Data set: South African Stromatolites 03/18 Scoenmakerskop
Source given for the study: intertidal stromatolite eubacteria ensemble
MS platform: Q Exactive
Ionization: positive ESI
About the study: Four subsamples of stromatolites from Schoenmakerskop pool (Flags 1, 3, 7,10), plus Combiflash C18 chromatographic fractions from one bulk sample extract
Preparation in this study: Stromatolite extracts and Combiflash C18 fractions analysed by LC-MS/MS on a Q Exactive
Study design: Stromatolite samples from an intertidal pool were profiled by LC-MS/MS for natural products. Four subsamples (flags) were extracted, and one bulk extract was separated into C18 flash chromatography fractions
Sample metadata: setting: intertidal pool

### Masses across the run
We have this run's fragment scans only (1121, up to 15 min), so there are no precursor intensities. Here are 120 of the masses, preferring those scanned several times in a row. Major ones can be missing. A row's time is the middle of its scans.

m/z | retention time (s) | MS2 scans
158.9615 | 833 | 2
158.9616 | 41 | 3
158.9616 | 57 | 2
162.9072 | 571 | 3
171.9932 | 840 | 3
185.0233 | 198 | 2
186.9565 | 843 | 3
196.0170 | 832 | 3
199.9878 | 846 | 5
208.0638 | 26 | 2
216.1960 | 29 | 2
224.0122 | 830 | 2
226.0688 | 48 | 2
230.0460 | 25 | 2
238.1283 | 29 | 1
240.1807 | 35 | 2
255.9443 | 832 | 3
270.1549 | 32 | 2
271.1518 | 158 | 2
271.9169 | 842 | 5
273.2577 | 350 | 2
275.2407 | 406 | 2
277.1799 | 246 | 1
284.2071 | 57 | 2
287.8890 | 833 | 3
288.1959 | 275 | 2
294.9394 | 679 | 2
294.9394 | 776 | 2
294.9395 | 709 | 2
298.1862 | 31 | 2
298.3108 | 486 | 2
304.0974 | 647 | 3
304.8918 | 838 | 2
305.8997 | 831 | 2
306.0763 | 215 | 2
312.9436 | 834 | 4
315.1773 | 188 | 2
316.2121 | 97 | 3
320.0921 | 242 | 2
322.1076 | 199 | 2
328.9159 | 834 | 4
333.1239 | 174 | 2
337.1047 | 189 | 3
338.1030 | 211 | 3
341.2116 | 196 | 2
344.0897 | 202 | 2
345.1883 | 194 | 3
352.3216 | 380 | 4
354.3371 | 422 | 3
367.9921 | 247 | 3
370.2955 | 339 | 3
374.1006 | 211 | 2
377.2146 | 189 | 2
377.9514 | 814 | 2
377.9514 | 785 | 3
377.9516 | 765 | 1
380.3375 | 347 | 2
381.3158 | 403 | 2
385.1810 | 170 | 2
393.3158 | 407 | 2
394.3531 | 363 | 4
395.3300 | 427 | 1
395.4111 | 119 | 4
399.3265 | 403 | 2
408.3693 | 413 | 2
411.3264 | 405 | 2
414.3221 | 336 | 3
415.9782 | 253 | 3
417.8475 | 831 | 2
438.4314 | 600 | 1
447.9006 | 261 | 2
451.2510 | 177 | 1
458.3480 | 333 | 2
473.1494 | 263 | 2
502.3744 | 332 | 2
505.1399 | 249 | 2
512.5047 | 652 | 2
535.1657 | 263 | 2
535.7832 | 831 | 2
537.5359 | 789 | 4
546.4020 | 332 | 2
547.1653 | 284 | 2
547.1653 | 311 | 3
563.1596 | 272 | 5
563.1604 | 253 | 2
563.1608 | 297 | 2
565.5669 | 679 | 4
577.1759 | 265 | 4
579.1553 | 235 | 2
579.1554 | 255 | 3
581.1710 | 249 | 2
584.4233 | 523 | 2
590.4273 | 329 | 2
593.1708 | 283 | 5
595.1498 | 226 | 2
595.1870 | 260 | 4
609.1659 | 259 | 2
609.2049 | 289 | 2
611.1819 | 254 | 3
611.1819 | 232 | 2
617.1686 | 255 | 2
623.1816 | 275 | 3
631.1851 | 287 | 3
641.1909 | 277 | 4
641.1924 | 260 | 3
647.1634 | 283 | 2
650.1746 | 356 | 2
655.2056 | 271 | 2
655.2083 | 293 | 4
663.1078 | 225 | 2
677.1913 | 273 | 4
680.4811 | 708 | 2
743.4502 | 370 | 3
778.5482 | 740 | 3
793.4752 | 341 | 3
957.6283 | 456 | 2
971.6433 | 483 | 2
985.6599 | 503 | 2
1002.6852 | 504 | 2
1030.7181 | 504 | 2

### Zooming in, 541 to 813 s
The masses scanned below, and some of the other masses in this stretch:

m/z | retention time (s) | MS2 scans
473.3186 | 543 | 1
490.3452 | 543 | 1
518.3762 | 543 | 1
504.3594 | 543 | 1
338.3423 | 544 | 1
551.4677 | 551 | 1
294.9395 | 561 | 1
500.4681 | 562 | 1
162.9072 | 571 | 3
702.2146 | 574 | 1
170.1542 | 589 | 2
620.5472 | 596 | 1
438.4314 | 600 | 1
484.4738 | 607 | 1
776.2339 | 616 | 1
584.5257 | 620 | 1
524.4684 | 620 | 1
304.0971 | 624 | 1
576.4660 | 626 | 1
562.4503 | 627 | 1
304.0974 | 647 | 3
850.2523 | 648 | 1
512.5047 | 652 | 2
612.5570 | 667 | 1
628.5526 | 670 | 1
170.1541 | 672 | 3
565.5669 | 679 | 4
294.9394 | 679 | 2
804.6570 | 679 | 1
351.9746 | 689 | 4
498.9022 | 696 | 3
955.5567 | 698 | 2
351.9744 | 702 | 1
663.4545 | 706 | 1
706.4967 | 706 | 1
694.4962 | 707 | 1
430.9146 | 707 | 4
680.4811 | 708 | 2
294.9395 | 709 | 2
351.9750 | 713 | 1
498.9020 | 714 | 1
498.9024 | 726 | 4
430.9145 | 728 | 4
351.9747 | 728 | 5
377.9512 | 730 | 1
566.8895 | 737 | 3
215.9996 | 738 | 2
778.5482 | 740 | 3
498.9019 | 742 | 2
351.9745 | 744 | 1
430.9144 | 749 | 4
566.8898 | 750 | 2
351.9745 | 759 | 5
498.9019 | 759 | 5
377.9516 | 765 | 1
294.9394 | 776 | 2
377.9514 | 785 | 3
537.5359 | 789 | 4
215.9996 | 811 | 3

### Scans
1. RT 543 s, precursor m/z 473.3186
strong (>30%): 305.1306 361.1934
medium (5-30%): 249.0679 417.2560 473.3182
Ion C29H46O3P+, likely [M+H]+ of C29H45O3P; structure open. Likely class: Benzene and substituted derivatives.
Annotated peaks: 473.3182 C29H46O3P+ (precursor); 417.2560 C25H38O3P+ (loss of C4H8); 361.1934 C21H30O3P+ (loss of C8H16); 305.1306 C17H22O3P+ (loss of C12H24); 249.0679 C13H14O3P+
Structure candidates for C29H45O3P [M+H]+, most likely first: CC(C)(C)c1ccc(OP(C)(=O)Oc2ccc(C(C)(C)C)cc2C(C)(C)C)c(C(C)(C)C)c1: 25%; bis(2,4-ditert-butylphenyl) methyl phosphite, COP(Oc1ccc(C(C)(C)C)cc1C(C)(C)C)Oc1ccc(C(C)(C)C)cc1C(C)(C)C: 14%; Cc1cc(C(C)(C)C)c(OP(O)Oc2ccc(C(C)(C)C)cc2C(C)(C)C)c(C(C)(C)C)c1: 11%; not listed: 50%

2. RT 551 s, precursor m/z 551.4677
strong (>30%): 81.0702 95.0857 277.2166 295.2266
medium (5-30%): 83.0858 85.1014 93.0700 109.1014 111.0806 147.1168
Tentative composition C34H63O5+.
Annotated peaks: 295.2266 C18H31O3+; 277.2166 C18H29O2+; 147.1168 C11H15+; 111.0806 C7H11O+; 109.1014 C8H13+; 95.0857 C7H11+; 93.0700 C7H9+; 85.1014 C6H13+; 83.0858 C6H11+; 81.0702 C6H9+

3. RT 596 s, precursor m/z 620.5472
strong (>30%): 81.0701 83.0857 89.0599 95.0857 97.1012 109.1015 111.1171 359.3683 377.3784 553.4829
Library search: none. Candidate ion formulas, none certain: C35H74NO7+, score 0.42. Low-mass fragments fit 111.1171 C8H15+, 109.1015 C8H13+, 97.1012 C7H13+, 95.0857 C7H11+, 89.0599 C4H9O2+, 83.0857 C6H11+, 81.0701 C6H9+. Possible markers: 89.0599 (polyethylene glycol unit).

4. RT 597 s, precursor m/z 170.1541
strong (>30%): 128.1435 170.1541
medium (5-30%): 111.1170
Ion C10H20NO+, likely [M+H]+ of C10H19NO; structure open.
Annotated peaks: 170.1541 C10H20NO+ (precursor); 128.1435 C8H18N+ (loss of C2H2O); 111.1170 C8H15+ (loss of C2H5NO)

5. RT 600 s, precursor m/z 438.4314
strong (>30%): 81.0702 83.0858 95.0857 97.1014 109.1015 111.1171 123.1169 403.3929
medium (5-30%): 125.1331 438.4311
The ion is C28H56NO2+.
Annotated peaks: 438.4311 C28H56NO2+ (precursor); 403.3929 C28H51O+ (loss of H2O + NH3); 125.1331 C9H17+; 123.1169 C9H15+; 111.1171 C8H15+; 109.1015 C8H13+; 97.1014 C7H13+; 95.0857 C7H11+; 83.0858 C6H11+; 81.0702 C6H9+

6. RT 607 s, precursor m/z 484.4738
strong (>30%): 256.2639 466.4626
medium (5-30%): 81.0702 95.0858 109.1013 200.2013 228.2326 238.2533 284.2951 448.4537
Likely the lipid Cer 30:0;O2 (C30H61NO3, [M+H]+).
Annotated peaks: 466.4626 C30H60NO2+ (loss of H2O); 284.2951 C18H38NO+; 256.2639 C16H34NO+; 238.2533 C16H32N+; 228.2326 C14H30NO+; 200.2013 C12H26NO+; 109.1013 C8H13+; 95.0858 C7H11+; 81.0702 C6H9+

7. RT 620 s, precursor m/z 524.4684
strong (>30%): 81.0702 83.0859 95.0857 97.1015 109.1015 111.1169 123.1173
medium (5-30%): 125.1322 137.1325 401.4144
The ion is best explained as C32H62NO4+.
Annotated peaks: 401.4144 C29H53+ (loss of C3H9NO4); 137.1325 C10H17+; 125.1322 C9H17+; 123.1173 C9H15+; 111.1169 C8H15+; 109.1015 C8H13+; 97.1015 C7H13+; 95.0857 C7H11+; 83.0859 C6H11+; 81.0702 C6H9+

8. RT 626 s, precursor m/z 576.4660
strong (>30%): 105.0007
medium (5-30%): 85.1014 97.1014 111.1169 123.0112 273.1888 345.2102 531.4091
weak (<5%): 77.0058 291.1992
The ion is C32H66NO5S+. Likely class: Carboxylic acids and derivatives.
Annotated peaks: 531.4091 C30H59O5S+ (loss of C2H7N); 291.1992 C15H31O3S+; 273.1888 C15H29O2S+; 123.0112 C3H7O3S+; 111.1169 C8H15+; 105.0007 C3H5O2S+; 97.1014 C7H13+; 85.1014 C6H13+; 77.0058 C2H5OS+

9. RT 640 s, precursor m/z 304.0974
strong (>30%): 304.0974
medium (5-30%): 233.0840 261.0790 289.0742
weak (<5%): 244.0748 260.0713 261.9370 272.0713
Ion C19H14NO3+, likely [M+H]+ of C19H13NO3; structure open.
Annotated peaks: 304.0974 C19H14NO3+ (precursor); 289.0742 C18H11NO3+•; 272.0713 C18H10NO2+ (loss of CH4O); 261.0790 C17H11NO2+•; 260.0713 C17H10NO2+ (loss of C2H4O); 233.0840 C16H11NO+•
Structure candidates for C19H13NO3 [M+H]+, most likely first: 8-(1H-indol-3-yl)-2-methoxynaphthalene-1,4-dione, COC1=CC(=O)c2cccc(-c3c[nH]c4ccccc34)c2C1=O: 30%; not listed: 70%

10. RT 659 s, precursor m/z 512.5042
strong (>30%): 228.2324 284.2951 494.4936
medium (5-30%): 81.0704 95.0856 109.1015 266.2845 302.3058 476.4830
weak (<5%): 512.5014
Ion C32H66NO3+, likely [M+H]+ of C32H65NO3; structure open. Likely class: Sphingolipids.
Annotated peaks: 512.5014 C32H66NO3+ (precursor); 494.4936 C32H64NO2+ (loss of H2O); 476.4830 C32H62NO+ (loss of 2 H2O); 302.3058 C18H40NO2+; 284.2951 C18H38NO+; 266.2845 C18H36N+; 228.2324 C14H30NO+; 109.1015 C8H13+; 95.0856 C7H11+; 81.0704 C6H9+

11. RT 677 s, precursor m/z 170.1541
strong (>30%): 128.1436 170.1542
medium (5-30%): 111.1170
Ion C10H20NO+, likely [M+H]+ of C10H19NO; structure open.
Annotated peaks: 170.1542 C10H20NO+ (precursor); 128.1436 C8H18N+ (loss of C2H2O); 111.1170 C8H15+ (loss of C2H5NO)

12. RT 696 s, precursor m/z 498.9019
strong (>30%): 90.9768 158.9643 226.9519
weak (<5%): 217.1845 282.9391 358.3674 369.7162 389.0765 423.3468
Reads as salt cluster ion.

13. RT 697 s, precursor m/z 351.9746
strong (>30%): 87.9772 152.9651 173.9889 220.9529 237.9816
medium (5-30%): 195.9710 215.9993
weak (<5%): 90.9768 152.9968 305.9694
Reads as inorganic or metal-containing ion.

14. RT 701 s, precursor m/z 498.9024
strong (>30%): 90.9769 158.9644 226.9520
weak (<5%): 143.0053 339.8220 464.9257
Reads as salt cluster ion.

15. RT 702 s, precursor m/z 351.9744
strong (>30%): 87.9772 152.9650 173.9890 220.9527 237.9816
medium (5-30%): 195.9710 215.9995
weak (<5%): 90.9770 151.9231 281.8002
Reads as inorganic or metal-containing ion.

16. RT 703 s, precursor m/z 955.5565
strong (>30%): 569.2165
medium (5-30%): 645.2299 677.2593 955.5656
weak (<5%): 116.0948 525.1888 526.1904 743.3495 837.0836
Tentative composition C56H76N4NaO8+. Another ion of the same compound would help confirm this.

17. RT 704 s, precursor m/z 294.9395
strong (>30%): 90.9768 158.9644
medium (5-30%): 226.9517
Reads as salt cluster ion.

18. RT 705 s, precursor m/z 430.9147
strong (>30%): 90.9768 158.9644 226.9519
Reads as salt cluster ion.

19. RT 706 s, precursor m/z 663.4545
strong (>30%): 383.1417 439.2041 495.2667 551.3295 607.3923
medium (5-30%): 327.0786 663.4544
Level 2: Tris(2,4-di-tert-butylphenyl)phosphate | C42H63O4P | [M+H]+ | c1cc(C(C)(C)C)cc(C(C)(C)C)c1OP(=O)(Oc1ccc(C(C)(C)C)cc1C(C)(C)C)Oc1ccc(C(C)(C)C)cc1C(C)(C)C.
Annotated peaks: 663.4544 C42H64O4P+ (precursor); 607.3923 C38H56O4P+ (loss of C4H8); 551.3295 C34H48O4P+ (loss of C8H16); 495.2667 C30H40O4P+ (loss of C12H24); 439.2041 C26H32O4P+; 383.1417 C22H24O4P+

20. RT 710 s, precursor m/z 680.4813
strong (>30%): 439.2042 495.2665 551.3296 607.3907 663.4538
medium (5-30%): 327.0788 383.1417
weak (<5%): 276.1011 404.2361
Elutes with scan 19, and together they fit one molecule, C42H63O4P, as [M+H]+ there and [M+NH4]+ here. [M+NH4]+ of C42H63O4P, probably Tris(2,4-di-tert-butylphenyl)phosphate, CC(C)(C)c1ccc(OP(=O)(Oc2ccc(C(C)(C)C)cc2C(C)(C)C)Oc2ccc(C(C)(C)C)cc2C(C)(C)C)c(C(C)(C)C)c1. Likely class: Organic phosphoric acids and derivatives.
Annotated peaks: 663.4538 C42H64O4P+ (loss of NH3); 607.3907 C38H56O4P+ (loss of C4H11N); 551.3296 C34H48O4P+ (loss of C8H19N); 495.2665 C30H40O4P+ (loss of C12H27N); 439.2042 C26H32O4P+; 383.1417 C22H24O4P+; 327.0788 C18H16O4P+
Structure candidates for C42H63O4P [M+NH4]+, most likely first: Tris(2,4-di-tert-butylphenyl)phosphate, CC(C)(C)c1ccc(OP(=O)(Oc2ccc(C(C)(C)C)cc2C(C)(C)C)Oc2ccc(C(C)(C)C)cc2C(C)(C)C)c(C(C)(C)C)c1: 84%; not listed: 16%

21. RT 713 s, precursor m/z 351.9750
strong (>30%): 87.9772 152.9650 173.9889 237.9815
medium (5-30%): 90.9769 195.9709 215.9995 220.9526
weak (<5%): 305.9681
Reads as inorganic or metal-containing ion.

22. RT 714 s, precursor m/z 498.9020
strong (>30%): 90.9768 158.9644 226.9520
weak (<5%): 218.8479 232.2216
Reads as salt cluster ion.

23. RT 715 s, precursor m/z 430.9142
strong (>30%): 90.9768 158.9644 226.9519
Reads as salt cluster ion.

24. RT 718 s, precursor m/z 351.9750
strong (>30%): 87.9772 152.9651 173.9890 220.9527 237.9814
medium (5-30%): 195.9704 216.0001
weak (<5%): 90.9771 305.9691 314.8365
Reads as inorganic or metal-containing ion.

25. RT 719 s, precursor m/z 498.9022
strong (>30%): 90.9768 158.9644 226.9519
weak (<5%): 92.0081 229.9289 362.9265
Reads as salt cluster ion.

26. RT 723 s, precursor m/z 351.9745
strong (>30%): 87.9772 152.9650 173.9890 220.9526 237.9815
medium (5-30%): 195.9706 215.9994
Reads as inorganic or metal-containing ion.

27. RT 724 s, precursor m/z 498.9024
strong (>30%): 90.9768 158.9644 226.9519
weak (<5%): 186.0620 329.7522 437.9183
Reads as salt cluster ion.

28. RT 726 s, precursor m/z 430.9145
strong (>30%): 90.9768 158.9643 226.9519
Reads as salt cluster ion.

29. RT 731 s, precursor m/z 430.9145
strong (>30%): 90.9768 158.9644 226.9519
Reads as salt cluster ion.

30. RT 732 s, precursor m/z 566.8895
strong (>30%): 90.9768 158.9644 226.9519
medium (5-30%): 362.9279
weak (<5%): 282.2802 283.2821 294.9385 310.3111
Reads as salt cluster ion.

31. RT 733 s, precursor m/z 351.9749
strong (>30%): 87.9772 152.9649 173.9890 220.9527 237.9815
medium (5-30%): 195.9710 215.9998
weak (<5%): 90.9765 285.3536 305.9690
Reads as inorganic or metal-containing ion.

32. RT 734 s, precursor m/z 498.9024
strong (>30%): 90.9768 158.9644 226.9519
Reads as salt cluster ion.

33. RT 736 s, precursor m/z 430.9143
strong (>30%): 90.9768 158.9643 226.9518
Reads as salt cluster ion.

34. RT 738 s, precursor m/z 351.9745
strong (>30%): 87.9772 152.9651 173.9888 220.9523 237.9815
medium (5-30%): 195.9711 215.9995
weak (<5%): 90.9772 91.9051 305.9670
Reads as inorganic or metal-containing ion.

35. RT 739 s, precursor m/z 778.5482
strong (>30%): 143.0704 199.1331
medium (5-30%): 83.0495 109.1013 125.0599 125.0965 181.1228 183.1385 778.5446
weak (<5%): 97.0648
Tentative composition C44H76NO10+.
Annotated peaks: 778.5446 C44H76NO10+ (precursor); 199.1331 C11H19O3+; 183.1385 C11H19O2+; 181.1228 C11H17O2+; 143.0704 C7H11O3+; 125.0965 C8H13O+; 125.0599 C7H9O2+; 109.1013 C8H13+; 97.0648 C6H9O+; 83.0495 C5H7O+

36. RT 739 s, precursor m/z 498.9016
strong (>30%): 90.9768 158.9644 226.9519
Reads as salt cluster ion.

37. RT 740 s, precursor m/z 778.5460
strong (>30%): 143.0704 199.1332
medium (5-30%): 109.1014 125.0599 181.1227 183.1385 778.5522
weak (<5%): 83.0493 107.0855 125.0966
Tentative composition C44H76NO10+.
Annotated peaks: 778.5522 C44H76NO10+ (precursor); 199.1332 C11H19O3+; 183.1385 C11H19O2+; 181.1227 C11H17O2+; 143.0704 C7H11O3+; 125.0966 C8H13O+; 125.0599 C7H9O2+; 109.1014 C8H13+; 107.0855 C8H11+; 83.0493 C5H7O+

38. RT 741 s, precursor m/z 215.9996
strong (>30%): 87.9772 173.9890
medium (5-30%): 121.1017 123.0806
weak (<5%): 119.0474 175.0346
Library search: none. No formula scored well. Neutral losses: C2H2O to 173.9890.

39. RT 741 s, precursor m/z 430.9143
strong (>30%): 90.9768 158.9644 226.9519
Reads as salt cluster ion.

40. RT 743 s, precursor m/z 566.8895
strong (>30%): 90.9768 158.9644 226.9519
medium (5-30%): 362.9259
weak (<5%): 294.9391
Reads as salt cluster ion.

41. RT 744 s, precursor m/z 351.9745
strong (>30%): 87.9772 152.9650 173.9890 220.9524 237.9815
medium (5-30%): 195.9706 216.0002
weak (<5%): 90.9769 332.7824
Reads as inorganic or metal-containing ion.

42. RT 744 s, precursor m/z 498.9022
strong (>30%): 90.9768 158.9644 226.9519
Reads as salt cluster ion.

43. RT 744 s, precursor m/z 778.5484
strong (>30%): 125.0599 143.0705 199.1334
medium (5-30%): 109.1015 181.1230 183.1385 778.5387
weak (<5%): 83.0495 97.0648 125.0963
Tentative composition C44H76NO10+.
Annotated peaks: 778.5387 C44H76NO10+ (precursor); 199.1334 C11H19O3+; 183.1385 C11H19O2+; 181.1230 C11H17O2+; 143.0705 C7H11O3+; 125.0963 C8H13O+; 125.0599 C7H9O2+; 109.1015 C8H13+; 97.0648 C6H9O+

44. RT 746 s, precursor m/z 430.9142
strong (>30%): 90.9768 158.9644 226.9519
Reads as salt cluster ion.

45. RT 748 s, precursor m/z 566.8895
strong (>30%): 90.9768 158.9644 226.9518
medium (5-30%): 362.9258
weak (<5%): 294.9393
Reads as salt cluster ion.

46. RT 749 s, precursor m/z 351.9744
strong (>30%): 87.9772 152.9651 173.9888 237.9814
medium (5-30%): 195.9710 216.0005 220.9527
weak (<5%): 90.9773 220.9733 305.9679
Reads as inorganic or metal-containing ion.

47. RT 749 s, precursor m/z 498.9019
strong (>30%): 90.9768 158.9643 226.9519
Reads as salt cluster ion.

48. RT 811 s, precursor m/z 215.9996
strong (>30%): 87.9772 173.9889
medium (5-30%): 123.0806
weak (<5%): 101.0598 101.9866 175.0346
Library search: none. No formula scored well. Neutral losses: C2H2O to 173.9889.

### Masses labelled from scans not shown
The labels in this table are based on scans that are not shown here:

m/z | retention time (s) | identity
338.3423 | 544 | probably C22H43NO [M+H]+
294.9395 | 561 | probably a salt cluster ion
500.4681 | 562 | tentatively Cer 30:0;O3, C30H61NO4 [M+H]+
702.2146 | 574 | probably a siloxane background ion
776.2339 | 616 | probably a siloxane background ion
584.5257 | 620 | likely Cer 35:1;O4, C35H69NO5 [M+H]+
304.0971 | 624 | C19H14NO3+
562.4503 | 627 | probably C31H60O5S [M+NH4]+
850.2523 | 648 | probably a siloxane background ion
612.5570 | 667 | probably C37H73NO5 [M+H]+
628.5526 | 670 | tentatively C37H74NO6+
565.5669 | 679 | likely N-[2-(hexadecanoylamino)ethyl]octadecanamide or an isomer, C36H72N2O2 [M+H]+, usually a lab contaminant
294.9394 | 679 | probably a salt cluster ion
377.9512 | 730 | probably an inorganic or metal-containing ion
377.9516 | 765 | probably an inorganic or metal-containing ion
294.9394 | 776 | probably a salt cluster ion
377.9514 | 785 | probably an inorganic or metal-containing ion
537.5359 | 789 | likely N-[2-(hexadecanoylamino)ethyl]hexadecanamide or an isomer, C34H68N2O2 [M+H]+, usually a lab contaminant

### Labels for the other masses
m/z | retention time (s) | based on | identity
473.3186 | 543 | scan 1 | probably C29H45O3P [M+H]+
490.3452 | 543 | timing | probably [M+NH4]+ of the molecule that gives 473.3186 (C29H45O3P)
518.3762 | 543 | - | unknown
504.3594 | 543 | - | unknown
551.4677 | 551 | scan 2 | tentatively C34H63O5+
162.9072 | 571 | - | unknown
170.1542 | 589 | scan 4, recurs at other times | probably C10H19NO [M+H]+ (perhaps background, or a peak's tail)
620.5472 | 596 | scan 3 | unknown
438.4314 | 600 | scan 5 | C28H56NO2+
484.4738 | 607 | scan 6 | likely Cer 30:0;O2, C30H61NO3 [M+H]+
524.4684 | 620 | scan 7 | C32H62NO4+
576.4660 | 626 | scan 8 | C32H66NO5S+
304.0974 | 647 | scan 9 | probably C19H13NO3 [M+H]+
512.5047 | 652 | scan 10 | probably C32H65NO3 [M+H]+
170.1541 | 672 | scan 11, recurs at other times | probably C10H19NO [M+H]+ (perhaps background, or a peak's tail)
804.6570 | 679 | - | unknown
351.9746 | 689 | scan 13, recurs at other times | probably an inorganic or metal-containing ion (perhaps background, or a peak's tail)
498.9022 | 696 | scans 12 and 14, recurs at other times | probably a salt cluster ion (perhaps background, or a peak's tail)
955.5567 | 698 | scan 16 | tentatively C56H76N4NaO8+
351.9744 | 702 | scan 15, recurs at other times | probably an inorganic or metal-containing ion (perhaps background, or a peak's tail)
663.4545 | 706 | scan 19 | putatively Tris(2,4-di-tert-butylphenyl)phosphate, C42H63O4P [M+H]+, usually a lab contaminant
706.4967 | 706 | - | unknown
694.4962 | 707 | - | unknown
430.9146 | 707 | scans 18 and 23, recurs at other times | probably a salt cluster ion (perhaps background, or a peak's tail)
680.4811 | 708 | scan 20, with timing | probably [M+NH4]+ of the molecule that gives 663.4545 (putatively Tris(2,4-di-tert-butylphenyl)phosphate), usually a lab contaminant
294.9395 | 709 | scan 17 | probably a salt cluster ion
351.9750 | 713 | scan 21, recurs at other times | probably an inorganic or metal-containing ion (perhaps background, or a peak's tail)
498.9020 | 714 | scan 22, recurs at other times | probably a salt cluster ion (perhaps background, or a peak's tail)
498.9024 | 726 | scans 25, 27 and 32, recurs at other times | probably a salt cluster ion (perhaps background, or a peak's tail)
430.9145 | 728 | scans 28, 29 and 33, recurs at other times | probably a salt cluster ion (perhaps background, or a peak's tail)
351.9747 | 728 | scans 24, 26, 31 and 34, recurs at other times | probably an inorganic or metal-containing ion (perhaps background, or a peak's tail)
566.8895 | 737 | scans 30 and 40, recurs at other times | probably a salt cluster ion (perhaps background, or a peak's tail)
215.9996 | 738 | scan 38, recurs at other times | unknown (perhaps background, or a peak's tail)
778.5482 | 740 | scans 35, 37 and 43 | tentatively C44H76NO10+
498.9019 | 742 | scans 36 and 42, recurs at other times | probably a salt cluster ion (perhaps background, or a peak's tail)
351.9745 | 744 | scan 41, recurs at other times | probably an inorganic or metal-containing ion (perhaps background, or a peak's tail)
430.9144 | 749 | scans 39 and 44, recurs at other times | probably a salt cluster ion (perhaps background, or a peak's tail)
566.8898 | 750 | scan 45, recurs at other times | probably a salt cluster ion (perhaps background, or a peak's tail)
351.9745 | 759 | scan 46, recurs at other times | probably an inorganic or metal-containing ion (perhaps background, or a peak's tail)
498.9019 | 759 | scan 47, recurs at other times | probably a salt cluster ion (perhaps background, or a peak's tail)
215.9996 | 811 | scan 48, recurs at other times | unknown (perhaps background, or a peak's tail)

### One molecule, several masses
- At 543 s, 2 masses probably come from one molecule, C29H45O3P: 473.3186 [M+H]+ and 490.3452 [M+NH4]+.
- At 706 s, 2 masses probably come from one molecule, putatively Tris(2,4-di-tert-butylphenyl)phosphate (C42H63O4P), usually a lab contaminant: 663.4545 [M+H]+ and 680.4811 [M+NH4]+.